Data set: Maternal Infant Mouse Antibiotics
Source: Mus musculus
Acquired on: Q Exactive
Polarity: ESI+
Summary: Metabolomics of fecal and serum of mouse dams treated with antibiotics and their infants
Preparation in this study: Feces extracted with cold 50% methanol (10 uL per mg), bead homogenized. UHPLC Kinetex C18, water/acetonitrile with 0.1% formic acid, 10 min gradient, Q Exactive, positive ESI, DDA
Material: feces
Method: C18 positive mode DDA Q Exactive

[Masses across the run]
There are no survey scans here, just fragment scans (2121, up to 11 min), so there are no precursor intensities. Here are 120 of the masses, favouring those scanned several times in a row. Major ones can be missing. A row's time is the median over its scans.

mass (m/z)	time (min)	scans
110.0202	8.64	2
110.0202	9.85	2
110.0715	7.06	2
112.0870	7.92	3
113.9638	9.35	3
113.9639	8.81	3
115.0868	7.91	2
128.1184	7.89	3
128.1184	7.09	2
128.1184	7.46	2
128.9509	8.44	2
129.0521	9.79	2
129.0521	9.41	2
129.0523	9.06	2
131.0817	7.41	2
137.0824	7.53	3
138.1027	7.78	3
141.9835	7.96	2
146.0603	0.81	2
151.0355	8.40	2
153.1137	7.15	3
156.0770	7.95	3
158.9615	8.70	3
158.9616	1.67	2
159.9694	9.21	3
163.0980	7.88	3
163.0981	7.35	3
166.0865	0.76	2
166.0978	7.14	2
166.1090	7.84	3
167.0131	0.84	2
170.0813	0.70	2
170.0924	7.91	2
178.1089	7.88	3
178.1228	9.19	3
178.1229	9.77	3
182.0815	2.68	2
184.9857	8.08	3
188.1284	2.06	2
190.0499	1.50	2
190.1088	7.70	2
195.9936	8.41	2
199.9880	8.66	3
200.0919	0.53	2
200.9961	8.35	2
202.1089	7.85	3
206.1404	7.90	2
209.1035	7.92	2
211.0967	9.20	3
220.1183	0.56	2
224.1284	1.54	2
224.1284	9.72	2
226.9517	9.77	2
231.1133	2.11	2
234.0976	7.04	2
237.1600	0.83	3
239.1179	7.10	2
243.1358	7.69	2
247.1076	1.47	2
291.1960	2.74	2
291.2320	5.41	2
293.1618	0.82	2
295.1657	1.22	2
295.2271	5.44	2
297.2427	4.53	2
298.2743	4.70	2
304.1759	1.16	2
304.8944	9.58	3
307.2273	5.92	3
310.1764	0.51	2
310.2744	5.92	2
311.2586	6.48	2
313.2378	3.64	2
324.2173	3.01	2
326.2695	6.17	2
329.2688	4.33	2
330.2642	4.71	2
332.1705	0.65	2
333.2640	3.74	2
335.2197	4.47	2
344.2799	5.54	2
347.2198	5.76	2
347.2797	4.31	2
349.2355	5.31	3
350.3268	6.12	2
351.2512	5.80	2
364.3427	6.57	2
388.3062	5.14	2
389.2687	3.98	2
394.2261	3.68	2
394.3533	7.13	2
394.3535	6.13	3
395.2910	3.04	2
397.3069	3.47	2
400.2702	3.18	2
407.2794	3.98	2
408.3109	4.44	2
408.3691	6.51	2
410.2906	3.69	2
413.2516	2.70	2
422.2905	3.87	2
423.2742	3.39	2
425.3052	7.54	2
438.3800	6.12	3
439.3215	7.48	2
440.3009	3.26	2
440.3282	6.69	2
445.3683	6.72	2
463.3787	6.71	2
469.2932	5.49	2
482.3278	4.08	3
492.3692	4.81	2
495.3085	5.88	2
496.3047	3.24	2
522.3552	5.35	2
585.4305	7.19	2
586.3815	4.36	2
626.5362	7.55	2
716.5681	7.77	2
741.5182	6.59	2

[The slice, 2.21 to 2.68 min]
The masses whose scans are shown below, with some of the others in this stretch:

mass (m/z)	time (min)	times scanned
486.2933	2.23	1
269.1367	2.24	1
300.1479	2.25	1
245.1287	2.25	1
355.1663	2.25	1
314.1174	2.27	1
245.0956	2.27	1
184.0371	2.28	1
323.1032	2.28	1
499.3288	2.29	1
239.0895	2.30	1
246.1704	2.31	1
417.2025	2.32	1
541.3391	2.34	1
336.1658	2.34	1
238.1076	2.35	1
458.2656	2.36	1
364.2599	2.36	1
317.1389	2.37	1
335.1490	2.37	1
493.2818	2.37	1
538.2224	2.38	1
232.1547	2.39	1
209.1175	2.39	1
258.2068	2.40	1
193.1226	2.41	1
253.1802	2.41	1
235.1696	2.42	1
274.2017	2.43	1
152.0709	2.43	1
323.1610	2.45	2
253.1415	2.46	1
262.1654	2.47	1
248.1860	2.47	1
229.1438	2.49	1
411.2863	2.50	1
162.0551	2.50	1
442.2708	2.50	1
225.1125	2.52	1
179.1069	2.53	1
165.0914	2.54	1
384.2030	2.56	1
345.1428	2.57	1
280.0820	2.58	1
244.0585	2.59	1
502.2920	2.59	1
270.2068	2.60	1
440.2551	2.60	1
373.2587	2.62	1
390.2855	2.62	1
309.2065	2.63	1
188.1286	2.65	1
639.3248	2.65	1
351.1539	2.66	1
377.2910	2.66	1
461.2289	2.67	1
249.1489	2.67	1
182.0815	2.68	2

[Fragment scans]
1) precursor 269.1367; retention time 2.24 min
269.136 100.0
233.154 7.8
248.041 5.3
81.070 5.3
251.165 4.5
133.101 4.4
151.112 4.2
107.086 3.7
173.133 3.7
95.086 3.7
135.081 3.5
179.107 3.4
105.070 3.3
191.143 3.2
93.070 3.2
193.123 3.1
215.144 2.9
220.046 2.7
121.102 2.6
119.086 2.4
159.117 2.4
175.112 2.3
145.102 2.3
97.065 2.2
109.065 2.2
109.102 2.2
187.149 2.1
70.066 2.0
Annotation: Fragments with one fitting formula: 159.117 C12H15+, 151.112 C10H15O+, 145.102 C11H13+, 135.081 C9H11O+, 119.086 C9H11+, 109.102 C8H13+, 107.086 C8H11+, 105.070 C8H9+, 97.065 C6H9O+, 95.086 C7H11+, 93.070 C7H9+, 81.070 C6H9+, 70.066 C4H8N+. Possible markers: 70.066 (proline immonium).

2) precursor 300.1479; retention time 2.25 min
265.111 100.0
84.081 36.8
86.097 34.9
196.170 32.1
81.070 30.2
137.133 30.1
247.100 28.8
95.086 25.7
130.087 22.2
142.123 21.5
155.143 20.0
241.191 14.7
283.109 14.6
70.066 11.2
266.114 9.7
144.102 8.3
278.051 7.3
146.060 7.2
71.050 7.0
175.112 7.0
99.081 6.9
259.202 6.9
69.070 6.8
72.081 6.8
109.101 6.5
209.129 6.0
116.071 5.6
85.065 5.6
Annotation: Best ion formula, uncertain: C11H26NO6S+. This scan alone may not settle the call.
Peaks:
  m/z 265.111 C11H21O5S+ (loss of H2O + NH3)
  m/z 247.100 C11H19O4S+ (loss of 2 H2O + NH3)
  m/z 155.143 C10H19O+
  m/z 137.133 C10H17+
  m/z 109.101 C8H13+
  m/z 99.081 C6H11O+
  m/z 95.086 C7H11+
  m/z 85.065 C5H9O+
  m/z 81.070 C6H9+
  m/z 71.050 C4H7O+
  m/z 69.070 C5H9+

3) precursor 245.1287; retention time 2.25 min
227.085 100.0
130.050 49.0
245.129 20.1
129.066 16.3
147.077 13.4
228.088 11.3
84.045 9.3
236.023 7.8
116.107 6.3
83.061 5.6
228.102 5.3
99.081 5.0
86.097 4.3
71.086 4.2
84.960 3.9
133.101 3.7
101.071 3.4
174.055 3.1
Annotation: Best ion formula, uncertain: C14H17N2O2+. Some main peaks are unassigned, so the spectrum may be mixed.

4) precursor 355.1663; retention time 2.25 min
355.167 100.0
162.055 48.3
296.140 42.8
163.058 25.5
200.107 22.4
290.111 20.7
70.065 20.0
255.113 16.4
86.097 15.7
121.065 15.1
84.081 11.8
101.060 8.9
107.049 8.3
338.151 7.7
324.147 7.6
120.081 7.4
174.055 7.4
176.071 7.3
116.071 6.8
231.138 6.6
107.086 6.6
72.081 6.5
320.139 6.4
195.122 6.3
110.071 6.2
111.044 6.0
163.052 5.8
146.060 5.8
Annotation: Fragments with one fitting formula: 121.065 C8H9O+, 120.081 C8H10N+, 116.071 C5H10NO2+, 111.044 C6H7O2+, 110.071 C5H8N3+, 107.086 C8H11+, 107.049 C7H7O+, 101.060 C5H9O2+, 86.097 C5H12N+, 84.081 C5H10N+, 72.081 C4H10N+, 70.065 C4H8N+. Possible markers: 120.081 (phenylalanine immonium), 86.097 (leucine or isoleucine immonium), 84.081 (lysine or pipecolate immonium).

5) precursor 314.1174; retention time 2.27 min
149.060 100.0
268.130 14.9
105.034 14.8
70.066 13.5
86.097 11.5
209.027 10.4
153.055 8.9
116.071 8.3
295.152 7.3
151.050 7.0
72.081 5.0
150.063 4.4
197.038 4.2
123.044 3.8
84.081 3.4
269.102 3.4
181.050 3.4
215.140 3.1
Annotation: Formula candidates: C13H20N3O4S+, score 0.65; C21H16NO2+, score 0.35. If right, neutral C13H19N3O4S, [M+H]+. Assuming C13H20N3O4S+: assigned product ions: 268.130 C12H18N3O4+, 209.027 C10H9O3S+, 197.038 C8H9N2O2S+, 153.055 C8H9O3+, 151.050 C7H7N2O2+, 149.060 C9H9O2+, 116.071 C5H10NO2+, 105.034 C7H5O+, 86.097 C5H12N+, 72.081 C4H10N+, 70.066 C4H8N+.

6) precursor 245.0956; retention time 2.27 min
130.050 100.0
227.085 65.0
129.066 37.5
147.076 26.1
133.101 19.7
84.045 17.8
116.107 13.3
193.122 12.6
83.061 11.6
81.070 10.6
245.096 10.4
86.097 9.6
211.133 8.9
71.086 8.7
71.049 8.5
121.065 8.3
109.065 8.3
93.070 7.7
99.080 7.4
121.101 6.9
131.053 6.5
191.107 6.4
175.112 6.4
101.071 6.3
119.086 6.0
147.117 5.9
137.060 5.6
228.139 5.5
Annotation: C10H17N2O3S+; most likely C10H16N2O3S as [M+H]+. No structure assigned.
Peaks:
  m/z 245.096 C10H17N2O3S+ precursor
  m/z 227.085 C10H15N2O2S+ (loss of H2O)
  m/z 147.076 C5H11N2O3+ (loss of C5H6S)
  m/z 137.060 C8H9O2+
  m/z 130.050 C5H8NO3+
  m/z 129.066 C5H9N2O2+
  m/z 121.065 C8H9O+
  m/z 119.086 C9H11+
  m/z 116.107 C6H14NO+
  m/z 109.065 C7H9O+
  m/z 101.071 C4H9N2O+
  m/z 99.080 C6H11O+
  m/z 93.070 C7H9+
  m/z 86.097 C5H12N+
  m/z 84.045 C4H6NO+
  m/z 83.061 C4H7N2+
  m/z 81.070 C6H9+
  m/z 71.086 C5H11+
  m/z 71.049 C4H7O+

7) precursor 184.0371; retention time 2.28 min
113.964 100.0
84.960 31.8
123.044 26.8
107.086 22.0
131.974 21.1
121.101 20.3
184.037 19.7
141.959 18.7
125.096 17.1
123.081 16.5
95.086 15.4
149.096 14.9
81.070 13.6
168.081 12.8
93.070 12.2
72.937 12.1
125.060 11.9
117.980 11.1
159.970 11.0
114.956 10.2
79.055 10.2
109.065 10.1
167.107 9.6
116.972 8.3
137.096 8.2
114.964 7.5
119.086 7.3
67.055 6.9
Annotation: Reads as inorganic or metal-containing ion. This scan alone may not settle the call.

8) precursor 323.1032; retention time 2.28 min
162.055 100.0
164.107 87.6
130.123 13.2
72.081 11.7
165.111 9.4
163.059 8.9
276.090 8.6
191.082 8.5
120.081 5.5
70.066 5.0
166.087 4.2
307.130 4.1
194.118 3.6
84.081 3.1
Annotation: The ion at 162.055 would be the monomer if this is a proton-bound dimer. Fragments with one fitting formula: 130.123 C7H16NO+, 120.081 C8H10N+, 72.081 C4H10N+.

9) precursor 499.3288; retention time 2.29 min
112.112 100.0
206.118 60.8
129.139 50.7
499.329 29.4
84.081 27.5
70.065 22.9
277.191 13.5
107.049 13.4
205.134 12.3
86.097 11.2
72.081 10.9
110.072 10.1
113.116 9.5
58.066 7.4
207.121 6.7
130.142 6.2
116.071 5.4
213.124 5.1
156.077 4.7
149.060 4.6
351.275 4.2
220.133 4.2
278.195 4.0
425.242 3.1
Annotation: Tentatively O=C(CCc1ccccc1O)NCCCNCCCCNCCCNC(=O)CCc1ccccc1O or a related isomer (C28H42N4O4, [M+H]+).
Peaks:
  m/z 499.329 C28H43N4O4+ precursor
  m/z 351.275 C19H35N4O2+
  m/z 277.191 C16H25N2O2+
  m/z 220.133 C13H18NO2+
  m/z 213.124 C10H17N2O3+
  m/z 206.118 C12H16NO2+
  m/z 205.134 C12H17N2O+
  m/z 156.077 C6H10N3O2+
  m/z 149.060 C9H9O2+
  m/z 129.139 C7H17N2+
  m/z 116.071 C5H10NO2+
  m/z 112.112 C7H14N+
  m/z 110.072 C5H8N3+
  m/z 107.049 C7H7O+
  m/z 86.097 C5H12N+
  m/z 84.081 C5H10N+
  m/z 72.081 C4H10N+
  m/z 70.065 C4H8N+
  m/z 58.066 C3H8N+
Chance of each structure for C28H42N4O4 [M+H]+:
  17% O=C(CCc1ccccc1O)NCCCNCCCCNCCCNC(=O)CCc1ccccc1O
  7% NCCCNCCCCN(CCCNC(=O)CCc1ccc(O)cc1)C(=O)CCc1ccc(O)cc1 (in silico)
  4% O=C(CCc1ccc(O)cc1)NCCCNCCCCNCCCNC(=O)CCc1ccc(O)cc1
  72% other

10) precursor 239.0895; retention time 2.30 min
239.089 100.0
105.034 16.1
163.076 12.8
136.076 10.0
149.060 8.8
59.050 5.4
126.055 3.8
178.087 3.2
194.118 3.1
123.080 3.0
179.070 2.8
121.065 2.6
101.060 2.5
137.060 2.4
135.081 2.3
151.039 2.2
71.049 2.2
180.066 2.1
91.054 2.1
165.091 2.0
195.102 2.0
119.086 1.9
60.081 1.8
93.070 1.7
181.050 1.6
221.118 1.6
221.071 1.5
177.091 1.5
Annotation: C10H16NaO5+; most likely C10H16O5 as [M+Na]+. No structure assigned. Another ion of the same compound would help confirm this.
Peaks:
  m/z 239.089 C10H16NaO5+ precursor
  m/z 179.070 C10H11O3+
  m/z 165.091 C10H13O2+
  m/z 163.076 C10H11O2+
  m/z 151.039 C8H7O3+
  m/z 149.060 C9H9O2+
  m/z 137.060 C8H9O2+
  m/z 135.081 C9H11O+
  m/z 123.080 C8H11O+
  m/z 121.065 C8H9O+
  m/z 119.086 C9H11+
  m/z 105.034 C7H5O+
  m/z 101.060 C5H9O2+
  m/z 93.070 C7H9+
  m/z 91.054 C7H7+
  m/z 71.049 C4H7O+
  m/z 59.050 C3H7O+

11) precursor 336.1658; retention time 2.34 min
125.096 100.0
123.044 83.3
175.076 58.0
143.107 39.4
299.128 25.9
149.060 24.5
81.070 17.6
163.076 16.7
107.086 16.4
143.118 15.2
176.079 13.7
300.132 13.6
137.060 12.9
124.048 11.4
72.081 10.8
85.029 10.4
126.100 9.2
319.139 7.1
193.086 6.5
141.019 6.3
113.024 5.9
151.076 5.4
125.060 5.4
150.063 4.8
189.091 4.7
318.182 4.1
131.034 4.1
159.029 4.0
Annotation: Best ion formula, uncertain: C14H26NO8+.
Peaks:
  m/z 319.139 C14H23O8+ (loss of NH3)
  m/z 193.086 C11H13O3+
  m/z 189.091 C12H13O2+
  m/z 175.076 C11H11O2+
  m/z 163.076 C10H11O2+
  m/z 151.076 C9H11O2+
  m/z 149.060 C9H9O2+
  m/z 143.107 C8H15O2+
  m/z 141.019 C6H5O4+
  m/z 137.060 C8H9O2+
  m/z 131.034 C5H7O4+
  m/z 125.096 C8H13O+
  m/z 125.060 C7H9O2+
  m/z 123.044 C7H7O2+
  m/z 113.024 C5H5O3+
  m/z 107.086 C8H11+
  m/z 85.029 C4H5O2+
  m/z 81.070 C6H9+

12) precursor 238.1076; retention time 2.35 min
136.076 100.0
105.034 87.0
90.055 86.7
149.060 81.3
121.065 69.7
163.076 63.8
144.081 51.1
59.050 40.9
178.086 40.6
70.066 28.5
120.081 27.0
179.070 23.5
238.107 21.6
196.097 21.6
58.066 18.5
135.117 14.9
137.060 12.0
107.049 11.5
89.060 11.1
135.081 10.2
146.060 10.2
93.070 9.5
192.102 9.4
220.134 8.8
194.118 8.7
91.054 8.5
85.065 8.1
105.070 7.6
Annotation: Tentatively methyl (2S)-2-acetamido-3-(4-hydroxyphenyl)propanoate, COC(=O)C(Cc1ccc(O)cc1)NC(C)=O or a related isomer (C12H15NO4, [M+H]+).
Peaks:
  m/z 238.107 C12H16NO4+ precursor
  m/z 196.097 C10H14NO3+ (loss of C2H2O)
  m/z 194.118 C11H16NO2+ (loss of CO2)
  m/z 192.102 C11H14NO2+ (loss of CH2O2)
  m/z 179.070 C10H11O3+ (loss of C2H5NO)
  m/z 178.086 C10H12NO2+ (loss of C2H4O2)
  m/z 163.076 C10H11O2+ (loss of C2H5NO2)
  m/z 149.060 C9H9O2+ (loss of C3H7NO2)
  m/z 146.060 C9H8NO+ (loss of C3H8O3)
  m/z 144.081 C10H10N+ (loss of C2H6O4)
  m/z 137.060 C8H9O2+
  m/z 136.076 C8H10NO+
  m/z 135.081 C9H11O+
  m/z 121.065 C8H9O+
  m/z 120.081 C8H10N+
  m/z 107.049 C7H7O+
  m/z 105.070 C8H9+
  m/z 105.034 C7H5O+
  m/z 93.070 C7H9+
  m/z 91.054 C7H7+
  m/z 90.055 C3H8NO2+
  m/z 89.060 C4H9O2+
  m/z 85.065 C5H9O+
  m/z 70.066 C4H8N+
  m/z 59.050 C3H7O+
  m/z 58.066 C3H8N+
Chance of each structure for C12H15NO4 [M+H]+:
  41% methyl (2S)-2-acetamido-3-(4-hydroxyphenyl)propanoate, COC(=O)C(Cc1ccc(O)cc1)NC(C)=O
  4% 3-(4-hydroxyphenyl)-2-(propanoylamino)propanoic acid, CCC(=O)NC(Cc1ccc(O)cc1)C(=O)O
  55% other

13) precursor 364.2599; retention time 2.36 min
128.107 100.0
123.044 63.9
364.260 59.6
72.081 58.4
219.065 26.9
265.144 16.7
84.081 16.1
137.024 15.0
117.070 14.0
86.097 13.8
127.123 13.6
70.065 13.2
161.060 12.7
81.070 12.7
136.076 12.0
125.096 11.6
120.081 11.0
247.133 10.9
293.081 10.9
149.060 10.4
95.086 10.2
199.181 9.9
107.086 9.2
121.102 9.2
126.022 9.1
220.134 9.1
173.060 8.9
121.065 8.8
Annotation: The ion is C20H34N3O3+. This scan alone may not settle the call.
Peaks:
  m/z 364.260 C20H34N3O3+ precursor
  m/z 247.133 C15H19O3+
  m/z 220.134 C13H18NO2+
  m/z 199.181 C11H23N2O+
  m/z 173.060 C11H9O2+
  m/z 161.060 C10H9O2+
  m/z 149.060 C9H9O2+
  m/z 137.024 C7H5O3+
  m/z 136.076 C8H10NO+
  m/z 128.107 C7H14NO+
  m/z 127.123 C7H15N2+
  m/z 125.096 C8H13O+
  m/z 123.044 C7H7O2+
  m/z 121.065 C8H9O+
  m/z 120.081 C8H10N+
  m/z 117.070 C9H9+
  m/z 107.086 C8H11+
  m/z 95.086 C7H11+
  m/z 86.097 C5H12N+
  m/z 84.081 C5H10N+
  m/z 81.070 C6H9+
  m/z 72.081 C4H10N+
  m/z 70.065 C4H8N+

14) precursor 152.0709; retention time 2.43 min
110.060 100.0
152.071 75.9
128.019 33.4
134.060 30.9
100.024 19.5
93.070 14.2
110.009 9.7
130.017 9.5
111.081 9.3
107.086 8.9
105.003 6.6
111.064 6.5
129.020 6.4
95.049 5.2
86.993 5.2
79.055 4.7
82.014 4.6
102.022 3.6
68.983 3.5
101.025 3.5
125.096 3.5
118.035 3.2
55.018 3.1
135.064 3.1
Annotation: [M+H]+ of C8H9NO2; probably Acetaminophen, CC(=O)Nc1ccc(O)cc1 or a near isomer.
Peaks:
  m/z 152.071 C8H10NO2+ precursor
  m/z 134.060 C8H8NO+ (loss of H2O)
  m/z 110.060 C6H8NO+ (loss of C2H2O)
  m/z 95.049 C6H7O+ (loss of C2H3NO)
  m/z 93.070 C7H9+ (loss of CHNO2)
  m/z 79.055 C6H7+ (loss of C2H3NO2)
Chance of each structure for C8H9NO2 [M+H]+:
  45% Acetaminophen, CC(=O)Nc1ccc(O)cc1
  55% other

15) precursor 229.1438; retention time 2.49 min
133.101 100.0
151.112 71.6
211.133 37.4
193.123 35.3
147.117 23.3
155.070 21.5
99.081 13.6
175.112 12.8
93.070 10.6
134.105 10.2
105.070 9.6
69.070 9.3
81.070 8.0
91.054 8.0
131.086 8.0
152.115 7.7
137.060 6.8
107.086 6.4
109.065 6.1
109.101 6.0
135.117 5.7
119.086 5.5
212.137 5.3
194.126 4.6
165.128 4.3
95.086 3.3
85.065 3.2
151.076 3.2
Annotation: C12H21O4+; most likely C12H20O4 as [M+H]+. No structure assigned.
Peaks:
  m/z 211.133 C12H19O3+ (loss of H2O)
  m/z 193.123 C12H17O2+ (loss of 2 H2O)
  m/z 175.112 C12H15O+ (loss of 3 H2O)
  m/z 165.128 C11H17O+ (loss of CH2O2 + H2O)
  m/z 155.070 C8H11O3+ (loss of C4H10O)
  m/z 151.112 C10H15O+ (loss of C2H6O3)
  m/z 147.117 C11H15+
  m/z 131.086 C10H11+
  m/z 119.086 C9H11+
  m/z 109.101 C8H13+
  m/z 109.065 C7H9O+
  m/z 107.086 C8H11+
  m/z 105.070 C8H9+
  m/z 99.081 C6H11O+
  m/z 93.070 C7H9+
  m/z 91.054 C7H7+
  m/z 81.070 C6H9+
  m/z 69.070 C5H9+
Chance of each structure for C12H20O4 [M+H]+:
  9% 11-hydroxy-9,10-dihydrojasmonic acid, CC(O)CCCC1C(=O)CCC1CC(=O)O
  6% 12-hydroxy-9,10-dihydrojasmonic acid, O=C(O)CC1CCC(=O)C1CCCCCO
  3% CCC(O)CCC1C(=O)CCC1CC(=O)O (in silico)
  82% other

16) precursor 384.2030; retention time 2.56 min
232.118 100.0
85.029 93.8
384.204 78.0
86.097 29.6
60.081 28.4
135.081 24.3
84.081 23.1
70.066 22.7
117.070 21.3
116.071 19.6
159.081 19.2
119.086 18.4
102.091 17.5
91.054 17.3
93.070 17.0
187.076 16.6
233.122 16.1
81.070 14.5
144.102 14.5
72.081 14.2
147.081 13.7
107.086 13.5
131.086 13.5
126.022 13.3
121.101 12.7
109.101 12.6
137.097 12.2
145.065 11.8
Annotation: C19H30NO7+; most likely C19H29NO7 as [M+H]+. No structure assigned.
Peaks:
  m/z 384.204 C19H30NO7+ precursor
  m/z 232.118 C10H18NO5+
  m/z 187.076 C12H11O2+
  m/z 159.081 C11H11O+
  m/z 147.081 C10H11O+
  m/z 145.065 C10H9O+
  m/z 144.102 C7H14NO2+
  m/z 137.097 C9H13O+
  m/z 135.081 C9H11O+
  m/z 131.086 C10H11+
  m/z 119.086 C9H11+
  m/z 117.070 C9H9+
  m/z 116.071 C5H10NO2+
  m/z 109.101 C8H13+
  m/z 107.086 C8H11+
  m/z 102.091 C5H12NO+
  m/z 93.070 C7H9+
  m/z 91.054 C7H7+
  m/z 86.097 C5H12N+
  m/z 85.029 C4H5O2+
  m/z 84.081 C5H10N+
  m/z 81.070 C6H9+
  m/z 72.081 C4H10N+
  m/z 70.066 C4H8N+
  m/z 60.081 C3H10N+

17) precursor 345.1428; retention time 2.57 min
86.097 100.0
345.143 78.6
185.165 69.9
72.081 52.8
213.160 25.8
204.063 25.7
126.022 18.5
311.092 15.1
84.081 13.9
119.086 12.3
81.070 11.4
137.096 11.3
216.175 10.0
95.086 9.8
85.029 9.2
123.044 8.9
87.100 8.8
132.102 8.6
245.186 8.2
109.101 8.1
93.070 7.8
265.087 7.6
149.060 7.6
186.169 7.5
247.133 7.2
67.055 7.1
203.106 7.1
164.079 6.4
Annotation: Best ion formula, uncertain: C16H22N2NaO5+. Another ion of the same compound would help confirm this.
Peaks:
  m/z 345.143 C16H22N2NaO5+ precursor
  m/z 247.133 C15H19O3+ (loss of CH3N2NaO2)
  m/z 204.063 C9H11NNaO3+
  m/z 203.106 C13H15O2+
  m/z 149.060 C9H9O2+
  m/z 137.096 C9H13O+
  m/z 132.102 C6H14NO2+
  m/z 123.044 C7H7O2+
  m/z 119.086 C9H11+
  m/z 109.101 C8H13+
  m/z 95.086 C7H11+
  m/z 93.070 C7H9+
  m/z 86.097 C5H12N+
  m/z 85.029 C4H5O2+
  m/z 84.081 C5H10N+
  m/z 81.070 C6H9+
  m/z 72.081 C4H10N+
  m/z 67.055 C5H7+

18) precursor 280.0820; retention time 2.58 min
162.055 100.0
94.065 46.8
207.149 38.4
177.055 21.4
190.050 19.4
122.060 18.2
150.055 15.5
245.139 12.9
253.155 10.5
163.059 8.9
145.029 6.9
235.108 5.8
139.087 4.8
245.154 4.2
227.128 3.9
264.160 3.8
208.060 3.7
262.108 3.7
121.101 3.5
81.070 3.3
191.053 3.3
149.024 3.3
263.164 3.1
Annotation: C13H14NO6+; most likely C13H13NO6 as [M+H]+. No structure assigned. This scan alone may not settle the call.
Peaks:
  m/z 190.050 C10H8NO3+ (loss of C3H6O3)
  m/z 177.055 C10H9O3+
  m/z 162.055 C9H8NO2+
  m/z 150.055 C8H8NO2+
  m/z 145.029 C9H5O2+
  m/z 122.060 C7H8NO+
  m/z 94.065 C6H8N+

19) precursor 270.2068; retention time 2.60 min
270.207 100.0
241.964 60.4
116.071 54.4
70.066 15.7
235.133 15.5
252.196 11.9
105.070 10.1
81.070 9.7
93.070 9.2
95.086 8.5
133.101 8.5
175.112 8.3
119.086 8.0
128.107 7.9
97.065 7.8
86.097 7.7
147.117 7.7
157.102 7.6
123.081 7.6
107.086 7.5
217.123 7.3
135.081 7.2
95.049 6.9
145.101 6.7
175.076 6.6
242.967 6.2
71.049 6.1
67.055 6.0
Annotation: The ion is C15H28NO3+.
Peaks:
  m/z 270.207 C15H28NO3+ precursor
  m/z 252.196 C15H26NO2+ (loss of H2O)
  m/z 175.112 C12H15O+
  m/z 157.102 C12H13+
  m/z 147.117 C11H15+
  m/z 145.101 C11H13+
  m/z 135.081 C9H11O+
  m/z 128.107 C7H14NO+
  m/z 123.081 C8H11O+
  m/z 119.086 C9H11+
  m/z 116.071 C5H10NO2+
  m/z 107.086 C8H11+
  m/z 105.070 C8H9+
  m/z 97.065 C6H9O+
  m/z 95.086 C7H11+
  m/z 95.049 C6H7O+
  m/z 93.070 C7H9+
  m/z 86.097 C5H12N+
  m/z 81.070 C6H9+
  m/z 71.049 C4H7O+
  m/z 70.066 C4H8N+
  m/z 67.055 C5H7+

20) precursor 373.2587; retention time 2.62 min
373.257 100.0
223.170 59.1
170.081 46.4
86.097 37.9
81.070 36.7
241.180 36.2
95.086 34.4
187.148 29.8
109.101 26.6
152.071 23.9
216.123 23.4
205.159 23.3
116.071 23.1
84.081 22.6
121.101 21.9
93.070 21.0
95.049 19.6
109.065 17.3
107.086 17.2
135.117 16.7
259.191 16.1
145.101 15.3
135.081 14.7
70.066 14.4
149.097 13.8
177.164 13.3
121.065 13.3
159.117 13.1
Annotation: Fragments with one fitting formula: 170.081 C8H12NO3+, 159.117 C12H15+, 152.071 C8H10NO2+, 149.097 C10H13O+, 145.101 C11H13+, 135.081 C9H11O+, 121.065 C8H9O+, 116.071 C5H10NO2+, 109.101 C8H13+, 109.065 C7H9O+, 107.086 C8H11+, 95.086 C7H11+, 95.049 C6H7O+, 93.070 C7H9+, 86.097 C5H12N+, 84.081 C5H10N+, 81.070 C6H9+, 70.066 C4H8N+. Possible markers: 86.097 (leucine or isoleucine immonium), 84.081 (lysine or pipecolate immonium), 70.066 (proline immonium).

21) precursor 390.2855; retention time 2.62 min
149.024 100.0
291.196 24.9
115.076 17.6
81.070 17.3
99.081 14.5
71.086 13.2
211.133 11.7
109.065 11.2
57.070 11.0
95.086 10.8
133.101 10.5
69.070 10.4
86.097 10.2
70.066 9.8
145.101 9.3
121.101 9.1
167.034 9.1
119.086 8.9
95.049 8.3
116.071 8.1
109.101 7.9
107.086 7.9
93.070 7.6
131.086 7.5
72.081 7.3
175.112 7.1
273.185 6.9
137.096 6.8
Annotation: Best ion formula, uncertain: C20H40NO6+. The call may need more than this one scan.
Peaks:
  m/z 291.196 C18H27O3+
  m/z 273.185 C18H25O2+
  m/z 211.133 C12H19O3+
  m/z 175.112 C12H15O+
  m/z 167.034 C8H7O4+
  m/z 149.024 C8H5O3+
  m/z 145.101 C11H13+
  m/z 137.096 C9H13O+
  m/z 131.086 C10H11+
  m/z 119.086 C9H11+
  m/z 115.076 C6H11O2+
  m/z 109.101 C8H13+
  m/z 109.065 C7H9O+
  m/z 107.086 C8H11+
  m/z 99.081 C6H11O+
  m/z 95.086 C7H11+
  m/z 95.049 C6H7O+
  m/z 93.070 C7H9+
  m/z 81.070 C6H9+
  m/z 71.086 C5H11+
  m/z 69.070 C5H9+
  m/z 57.070 C4H9+

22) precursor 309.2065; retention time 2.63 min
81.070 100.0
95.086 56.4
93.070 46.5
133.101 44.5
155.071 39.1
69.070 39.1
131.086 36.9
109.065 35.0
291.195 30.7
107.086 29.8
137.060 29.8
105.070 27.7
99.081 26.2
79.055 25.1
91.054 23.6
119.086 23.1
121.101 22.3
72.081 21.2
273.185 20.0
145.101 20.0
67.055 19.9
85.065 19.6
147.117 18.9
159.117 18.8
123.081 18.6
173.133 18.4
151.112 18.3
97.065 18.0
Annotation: Neutral losses: H2O to 291.195, 2 H2O to 273.185. Fragments with one fitting formula: 173.133 C13H17+, 159.117 C12H15+, 155.071 C8H11O3+, 151.112 C10H15O+, 147.117 C11H15+, 145.101 C11H13+, 137.060 C8H9O2+, 131.086 C10H11+, 123.081 C8H11O+, 119.086 C9H11+, 109.065 C7H9O+, 107.086 C8H11+, 105.070 C8H9+, 99.081 C6H11O+, 97.065 C6H9O+, 95.086 C7H11+, 93.070 C7H9+, 91.054 C7H7+, 85.065 C5H9O+, 81.070 C6H9+, 79.055 C6H7+, 72.081 C4H10N+, 69.070 C5H9+, 67.055 C5H7+. Possible markers: 91.054 (benzyl or tropylium).

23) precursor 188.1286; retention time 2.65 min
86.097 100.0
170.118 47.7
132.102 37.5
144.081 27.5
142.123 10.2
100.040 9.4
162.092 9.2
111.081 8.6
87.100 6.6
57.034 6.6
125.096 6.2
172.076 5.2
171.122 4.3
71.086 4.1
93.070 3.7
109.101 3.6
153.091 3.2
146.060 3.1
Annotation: C9H18NO3+; most likely C9H17NO3 as [M+H]+. No structure assigned. This scan alone may not settle the call.
Peaks:
  m/z 170.118 C9H16NO2+ (loss of H2O)
  m/z 142.123 C8H16NO+ (loss of CH2O2)
  m/z 132.102 C6H14NO2+ (loss of C3H4O)
  m/z 125.096 C8H13O+ (loss of CH5NO2)
  m/z 111.081 C7H11O+ (loss of C2H7NO2)
  m/z 100.040 C4H6NO2+ (loss of C5H12O)
  m/z 86.097 C5H12N+
  m/z 71.086 C5H11+
  m/z 57.034 C3H5O+
Chance of each structure for C9H17NO3 [M+H]+:
  37% 4-oxo-4-(pentylamino)butanoic acid, CCCCCNC(=O)CCC(=O)O
  63% other

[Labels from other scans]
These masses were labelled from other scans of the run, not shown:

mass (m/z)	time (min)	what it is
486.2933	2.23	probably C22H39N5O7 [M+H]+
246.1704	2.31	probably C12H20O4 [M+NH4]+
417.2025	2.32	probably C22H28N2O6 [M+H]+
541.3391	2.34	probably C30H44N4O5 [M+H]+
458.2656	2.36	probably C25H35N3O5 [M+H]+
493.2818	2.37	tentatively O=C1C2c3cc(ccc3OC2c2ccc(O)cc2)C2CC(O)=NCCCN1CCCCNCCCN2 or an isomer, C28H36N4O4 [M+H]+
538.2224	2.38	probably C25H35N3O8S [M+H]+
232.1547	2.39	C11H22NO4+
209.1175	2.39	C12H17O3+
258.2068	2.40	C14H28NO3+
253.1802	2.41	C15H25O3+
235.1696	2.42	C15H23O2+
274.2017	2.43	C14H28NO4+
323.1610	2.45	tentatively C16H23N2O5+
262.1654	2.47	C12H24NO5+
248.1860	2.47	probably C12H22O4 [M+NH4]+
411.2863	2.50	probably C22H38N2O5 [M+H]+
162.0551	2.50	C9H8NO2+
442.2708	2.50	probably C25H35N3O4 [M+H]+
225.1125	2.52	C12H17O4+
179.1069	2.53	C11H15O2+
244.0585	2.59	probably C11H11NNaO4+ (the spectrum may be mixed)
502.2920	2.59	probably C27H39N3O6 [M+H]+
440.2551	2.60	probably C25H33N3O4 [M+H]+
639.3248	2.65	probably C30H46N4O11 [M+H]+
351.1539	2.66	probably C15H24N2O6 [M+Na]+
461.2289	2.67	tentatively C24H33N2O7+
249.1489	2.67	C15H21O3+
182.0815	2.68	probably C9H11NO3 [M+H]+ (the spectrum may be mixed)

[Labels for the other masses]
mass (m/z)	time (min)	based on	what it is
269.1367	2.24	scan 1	no label
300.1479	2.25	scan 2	tentatively C11H26NO6S+
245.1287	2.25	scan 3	tentatively C14H17N2O2+ (the spectrum may be mixed)
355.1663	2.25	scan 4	no label
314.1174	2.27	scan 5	no label
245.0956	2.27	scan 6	probably C10H16N2O3S [M+H]+
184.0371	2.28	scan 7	probably an inorganic or metal-containing ion
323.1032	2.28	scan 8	no label
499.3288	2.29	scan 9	tentatively O=C(CCc1ccccc1O)NCCCNCCCCNCCCNC(=O)CCc1ccccc1O or an isomer, C28H42N4O4 [M+H]+
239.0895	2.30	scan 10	probably C10H16O5 [M+Na]+
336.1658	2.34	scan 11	tentatively C14H26NO8+
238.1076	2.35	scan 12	tentatively methyl (2S)-2-acetamido-3-(4-hydroxyphenyl)propanoate or an isomer, C12H15NO4 [M+H]+
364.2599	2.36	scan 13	probably C20H34N3O3+
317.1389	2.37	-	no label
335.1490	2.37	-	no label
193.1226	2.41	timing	probably [M+H-2H2O]+ of the molecule that gives 229.1438 (C12H20O4)
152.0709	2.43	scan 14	likely Acetaminophen or an isomer, C8H9NO2 [M+H]+
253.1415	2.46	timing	probably [M+Na]+ of the molecule that gives 248.1860 (C12H22O4)
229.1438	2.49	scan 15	probably C12H20O4 [M+H]+
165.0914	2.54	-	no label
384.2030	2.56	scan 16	probably C19H29NO7 [M+H]+
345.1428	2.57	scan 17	tentatively C16H22N2NaO5+
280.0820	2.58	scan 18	probably C13H13NO6 [M+H]+
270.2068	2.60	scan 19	C15H28NO3+
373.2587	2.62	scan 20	no label
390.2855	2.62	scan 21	tentatively C20H40NO6+
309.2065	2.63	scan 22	no label
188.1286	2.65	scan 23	probably C9H17NO3 [M+H]+
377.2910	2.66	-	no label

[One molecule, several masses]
- At 2.47 min, 2 masses probably come from one molecule, C12H22O4: 248.1860 [M+NH4]+ and 253.1415 [M+Na]+.
- At 2.49 min, 2 masses probably come from one molecule, C12H20O4: 229.1438 [M+H]+ and 193.1226 [M+H-2H2O]+.